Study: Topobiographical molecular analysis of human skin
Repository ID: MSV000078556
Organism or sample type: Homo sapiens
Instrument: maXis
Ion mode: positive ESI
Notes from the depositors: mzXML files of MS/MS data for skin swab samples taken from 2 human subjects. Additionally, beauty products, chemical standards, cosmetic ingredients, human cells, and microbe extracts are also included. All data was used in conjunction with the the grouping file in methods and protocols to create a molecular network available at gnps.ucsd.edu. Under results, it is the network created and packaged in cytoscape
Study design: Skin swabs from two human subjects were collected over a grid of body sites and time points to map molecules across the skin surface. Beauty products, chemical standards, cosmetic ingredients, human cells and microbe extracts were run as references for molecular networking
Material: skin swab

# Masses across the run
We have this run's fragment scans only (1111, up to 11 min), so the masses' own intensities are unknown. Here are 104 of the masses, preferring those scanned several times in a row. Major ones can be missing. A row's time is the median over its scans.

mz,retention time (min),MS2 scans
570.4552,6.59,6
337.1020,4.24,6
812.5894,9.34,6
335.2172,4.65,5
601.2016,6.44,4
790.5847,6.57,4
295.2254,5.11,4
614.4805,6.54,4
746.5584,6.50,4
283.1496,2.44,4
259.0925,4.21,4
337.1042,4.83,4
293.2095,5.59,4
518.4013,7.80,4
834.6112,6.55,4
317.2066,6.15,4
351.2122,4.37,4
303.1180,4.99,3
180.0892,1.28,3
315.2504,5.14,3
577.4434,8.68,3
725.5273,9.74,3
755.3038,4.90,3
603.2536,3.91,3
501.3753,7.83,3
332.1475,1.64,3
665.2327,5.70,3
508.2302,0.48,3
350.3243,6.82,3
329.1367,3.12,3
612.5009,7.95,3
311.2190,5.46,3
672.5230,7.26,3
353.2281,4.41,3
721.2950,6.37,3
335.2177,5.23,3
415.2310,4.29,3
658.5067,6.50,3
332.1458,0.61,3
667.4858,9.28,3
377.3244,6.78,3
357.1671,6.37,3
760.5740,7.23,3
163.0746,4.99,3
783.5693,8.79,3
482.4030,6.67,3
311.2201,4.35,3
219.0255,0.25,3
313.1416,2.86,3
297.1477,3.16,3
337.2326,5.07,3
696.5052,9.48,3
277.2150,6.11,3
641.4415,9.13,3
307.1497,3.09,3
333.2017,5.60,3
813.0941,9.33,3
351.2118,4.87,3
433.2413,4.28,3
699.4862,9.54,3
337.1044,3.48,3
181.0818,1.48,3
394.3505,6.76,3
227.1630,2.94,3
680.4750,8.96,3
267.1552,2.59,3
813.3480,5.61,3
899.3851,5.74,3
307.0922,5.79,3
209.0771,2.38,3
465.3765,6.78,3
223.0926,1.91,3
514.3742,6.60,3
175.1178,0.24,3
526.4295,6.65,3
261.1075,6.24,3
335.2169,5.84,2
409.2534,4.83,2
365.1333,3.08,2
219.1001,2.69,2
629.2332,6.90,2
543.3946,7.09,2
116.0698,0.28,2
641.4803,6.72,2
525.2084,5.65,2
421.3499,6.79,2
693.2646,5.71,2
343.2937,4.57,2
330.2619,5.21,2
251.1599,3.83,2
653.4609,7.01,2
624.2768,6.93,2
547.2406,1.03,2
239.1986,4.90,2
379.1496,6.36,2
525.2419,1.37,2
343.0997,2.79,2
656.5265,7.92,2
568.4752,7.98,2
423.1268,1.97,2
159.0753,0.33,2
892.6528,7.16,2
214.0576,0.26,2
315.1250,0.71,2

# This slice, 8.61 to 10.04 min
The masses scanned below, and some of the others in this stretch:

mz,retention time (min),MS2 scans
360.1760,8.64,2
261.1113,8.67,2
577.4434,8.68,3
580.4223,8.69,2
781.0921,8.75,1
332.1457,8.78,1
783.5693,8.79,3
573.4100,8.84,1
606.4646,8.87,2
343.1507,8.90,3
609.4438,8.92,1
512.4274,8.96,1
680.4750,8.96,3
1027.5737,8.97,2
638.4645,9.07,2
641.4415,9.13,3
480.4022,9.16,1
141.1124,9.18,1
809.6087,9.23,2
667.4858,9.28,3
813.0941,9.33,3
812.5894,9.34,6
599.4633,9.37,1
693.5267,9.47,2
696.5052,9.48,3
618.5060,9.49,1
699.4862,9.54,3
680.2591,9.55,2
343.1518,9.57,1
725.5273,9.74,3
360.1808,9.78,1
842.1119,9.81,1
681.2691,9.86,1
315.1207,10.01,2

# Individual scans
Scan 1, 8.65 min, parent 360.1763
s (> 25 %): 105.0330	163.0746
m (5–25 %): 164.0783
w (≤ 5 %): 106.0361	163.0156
Likely Di(propylene glycol) dibenzoate, CC(COCC(C)OC(=O)c1ccccc1)OC(=O)c1ccccc1 or a close isomer (C20H22O5, [M+NH4]+). (p = 0.82). Likely class: Benzene and substituted derivatives.
Chance of each structure for C20H22O5 [M+NH4]+: Di(propylene glycol) dibenzoate, CC(COCC(C)OC(=O)c1ccccc1)OC(=O)c1ccccc1 0.34 | 2-(2-benzoyloxypropoxy)propyl benzoate, CC(COC(=O)c1ccccc1)OCC(C)OC(=O)c1ccccc1 0.14 | 2-(1-benzoyloxypropan-2-yloxy)propyl benzoate, CC(COC(=O)c1ccccc1)OC(C)COC(=O)c1ccccc1 0.06 | 3-(3-benzoyloxypropoxy)propyl benzoate, O=C(OCCCOCCCOC(=O)c1ccccc1)c1ccccc1 0.04 | none of these 0.42
Peaks: 163.0746 C10H11O2+ | 105.0330 C7H5O+

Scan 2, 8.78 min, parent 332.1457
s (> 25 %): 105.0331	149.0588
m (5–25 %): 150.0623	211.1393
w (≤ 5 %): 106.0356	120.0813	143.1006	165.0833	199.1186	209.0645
Tentatively Diethylene glycol dibenzoate, O=C(OCCOCCOC(=O)c1ccccc1)c1ccccc1 (C18H18O5, [M+NH4]+). This scan alone may not settle the call. (p = 0.62).
Chance of each structure for C18H18O5 [M+NH4]+: Diethylene glycol dibenzoate, O=C(OCCOCCOC(=O)c1ccccc1)c1ccccc1 0.62 | none of these 0.38
Peaks: 149.0588 C9H9O2+ | 105.0331 C7H5O+

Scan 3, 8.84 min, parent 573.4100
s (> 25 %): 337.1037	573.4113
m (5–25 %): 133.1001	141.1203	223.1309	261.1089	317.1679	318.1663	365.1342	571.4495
Composition C33H58NaO6+; not identified further. Another ion of the same compound would help confirm this.

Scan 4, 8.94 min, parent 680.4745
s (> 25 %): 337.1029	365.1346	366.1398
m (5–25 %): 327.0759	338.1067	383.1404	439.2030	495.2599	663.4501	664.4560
Best ion formula, uncertain: C42H67NO4P+. This scan alone may not settle the call.

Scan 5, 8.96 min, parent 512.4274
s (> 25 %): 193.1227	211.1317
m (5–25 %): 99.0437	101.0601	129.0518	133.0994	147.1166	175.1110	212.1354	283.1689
Best ion formula, uncertain: C30H58NO5+. (p = 0.55).
Peaks: 211.1317 C12H19O3+ | 193.1227 C12H17O2+ | 175.1110 C12H15O+ | 147.1166 C11H15+ | 133.0994 C10H13+ | 101.0601 C5H9O2+ | 99.0437 C5H7O2+

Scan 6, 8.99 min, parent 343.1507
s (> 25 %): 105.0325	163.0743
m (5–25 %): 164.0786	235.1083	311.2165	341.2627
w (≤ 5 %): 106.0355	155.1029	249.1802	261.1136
[M+H]+ of C20H22O5, probably Di(propylene glycol) dibenzoate, CC(COCC(C)OC(=O)c1ccccc1)OC(=O)c1ccccc1. This scan alone may not settle the call. (p = 0.71).
Chance of each structure for C20H22O5 [M+H]+: Di(propylene glycol) dibenzoate, CC(COCC(C)OC(=O)c1ccccc1)OC(=O)c1ccccc1 0.71 | none of these 0.29
Peaks: 261.1136 C15H17O4+ (C5H6O lost) | 235.1083 C17H15O+ | 163.0743 C10H11O2+ | 105.0325 C7H5O+ benzoyl

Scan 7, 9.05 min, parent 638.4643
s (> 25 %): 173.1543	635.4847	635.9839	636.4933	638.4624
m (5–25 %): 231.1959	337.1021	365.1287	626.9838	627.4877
Best ion formula, uncertain: C34H65NNaO8+. Another ion of the same compound would help confirm this. Some main peaks are unassigned, so the spectrum may be mixed.

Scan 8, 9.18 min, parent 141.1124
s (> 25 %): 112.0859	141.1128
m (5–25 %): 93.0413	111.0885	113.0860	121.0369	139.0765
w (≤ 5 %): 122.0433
Tentatively Methenamine, C1N2CN3CN1CN(C2)C3 (C6H12N4, [M+H]+).

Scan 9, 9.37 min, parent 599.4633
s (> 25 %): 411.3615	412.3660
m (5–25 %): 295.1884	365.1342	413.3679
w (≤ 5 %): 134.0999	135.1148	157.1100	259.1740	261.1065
Best ion formula, uncertain: C38H63O5+. This scan alone may not settle the call. (p = 0.65).
Peaks: 411.3615 C29H47O+ | 295.1884 C17H27O4+

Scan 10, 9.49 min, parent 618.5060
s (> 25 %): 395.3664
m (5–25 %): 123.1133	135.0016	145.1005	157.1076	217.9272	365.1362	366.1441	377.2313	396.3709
Best ion formula, uncertain: C38H68NO5+. This scan alone may not settle the call. (p = 0.81).
Peaks: 395.3664 C29H47+ | 377.2313 C22H33O5+ | 145.1005 C11H13+

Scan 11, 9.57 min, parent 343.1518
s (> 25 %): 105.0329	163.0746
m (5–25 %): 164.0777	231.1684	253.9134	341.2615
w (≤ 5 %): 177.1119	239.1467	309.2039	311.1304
Likely Di(propylene glycol) dibenzoate, CC(COCC(C)OC(=O)c1ccccc1)OC(=O)c1ccccc1 or a close isomer (C20H22O5, [M+H]+). (p = 0.81). Likely class: Benzene and substituted derivatives.
Chance of each structure for C20H22O5 [M+H]+: Di(propylene glycol) dibenzoate, CC(COCC(C)OC(=O)c1ccccc1)OC(=O)c1ccccc1 0.30 | 2-(2-benzoyloxypropoxy)propyl benzoate, CC(COC(=O)c1ccccc1)OCC(C)OC(=O)c1ccccc1 0.11 | 3-(3-benzoyloxypropoxy)propyl benzoate, O=C(OCCCOCCCOC(=O)c1ccccc1)c1ccccc1 0.10 | 2-(1-benzoyloxypropan-2-yloxy)propyl benzoate, CC(COC(=O)c1ccccc1)OC(C)COC(=O)c1ccccc1 0.09 | none of these 0.40
Peaks: 163.0746 C10H11O2+ | 105.0329 C7H5O+

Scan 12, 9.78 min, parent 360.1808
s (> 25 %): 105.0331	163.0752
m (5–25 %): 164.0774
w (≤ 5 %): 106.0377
Likely Di(propylene glycol) dibenzoate, CC(COCC(C)OC(=O)c1ccccc1)OC(=O)c1ccccc1 or a close isomer (C20H22O5, [M+NH4]+). (p = 0.83). Likely class: Benzene and substituted derivatives.
Chance of each structure for C20H22O5 [M+NH4]+: Di(propylene glycol) dibenzoate, CC(COCC(C)OC(=O)c1ccccc1)OC(=O)c1ccccc1 0.34 | 2-(2-benzoyloxypropoxy)propyl benzoate, CC(COC(=O)c1ccccc1)OCC(C)OC(=O)c1ccccc1 0.14 | 2-(1-benzoyloxypropan-2-yloxy)propyl benzoate, CC(COC(=O)c1ccccc1)OC(C)COC(=O)c1ccccc1 0.06 | 3-(3-benzoyloxypropoxy)propyl benzoate, O=C(OCCCOCCCOC(=O)c1ccccc1)c1ccccc1 0.04 | none of these 0.42
Peaks: 163.0752 C10H11O2+ | 105.0331 C7H5O+

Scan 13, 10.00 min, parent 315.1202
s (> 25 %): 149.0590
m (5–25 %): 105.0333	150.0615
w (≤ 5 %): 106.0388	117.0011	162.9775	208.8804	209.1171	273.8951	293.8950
Tentatively Diethylene glycol dibenzoate, O=C(OCCOCCOC(=O)c1ccccc1)c1ccccc1 (C18H18O5, [M+H]+). This scan alone may not settle the call. (p = 0.53).
Chance of each structure for C18H18O5 [M+H]+: Diethylene glycol dibenzoate, O=C(OCCOCCOC(=O)c1ccccc1)c1ccccc1 0.53 | none of these 0.47
Peaks: 149.0590 C9H9O2+ | 105.0333 C7H5O+

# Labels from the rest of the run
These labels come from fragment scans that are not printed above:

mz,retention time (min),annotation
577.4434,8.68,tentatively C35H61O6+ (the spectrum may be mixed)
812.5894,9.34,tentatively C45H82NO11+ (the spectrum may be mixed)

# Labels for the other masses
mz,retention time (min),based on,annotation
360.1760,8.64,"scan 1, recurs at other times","likely Di(propylene glycol) dibenzoate or an isomer, C20H22O5 [M+NH4]+, usually a lab contaminant (perhaps background, or a peak's tail)"
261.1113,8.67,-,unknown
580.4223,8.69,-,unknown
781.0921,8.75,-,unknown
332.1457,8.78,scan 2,"tentatively Diethylene glycol dibenzoate, C18H18O5 [M+NH4]+, usually a lab contaminant"
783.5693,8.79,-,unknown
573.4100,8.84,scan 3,probably C33H58NaO6+
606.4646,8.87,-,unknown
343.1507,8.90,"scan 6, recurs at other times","likely Di(propylene glycol) dibenzoate, C20H22O5 [M+H]+, usually a lab contaminant (perhaps background, or a peak's tail)"
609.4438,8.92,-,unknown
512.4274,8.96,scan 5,tentatively C30H58NO5+
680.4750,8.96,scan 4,tentatively C42H67NO4P+
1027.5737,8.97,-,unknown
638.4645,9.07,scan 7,tentatively C34H65NNaO8+ (the spectrum may be mixed)
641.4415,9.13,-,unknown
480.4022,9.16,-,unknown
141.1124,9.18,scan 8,"tentatively Methenamine, C6H12N4 [M+H]+, usually a lab contaminant"
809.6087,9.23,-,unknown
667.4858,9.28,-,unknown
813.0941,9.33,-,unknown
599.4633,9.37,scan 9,tentatively C38H63O5+
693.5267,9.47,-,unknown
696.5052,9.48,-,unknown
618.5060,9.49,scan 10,tentatively C38H68NO5+
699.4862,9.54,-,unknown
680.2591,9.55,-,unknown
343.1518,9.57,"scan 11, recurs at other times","likely Di(propylene glycol) dibenzoate or an isomer, C20H22O5 [M+H]+, usually a lab contaminant (perhaps background, or a peak's tail)"
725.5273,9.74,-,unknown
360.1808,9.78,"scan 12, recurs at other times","likely Di(propylene glycol) dibenzoate or an isomer, C20H22O5 [M+NH4]+, usually a lab contaminant (perhaps background, or a peak's tail)"
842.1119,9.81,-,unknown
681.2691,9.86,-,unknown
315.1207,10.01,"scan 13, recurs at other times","tentatively Diethylene glycol dibenzoate, C18H18O5 [M+H]+, usually a lab contaminant (perhaps background, or a peak's tail)"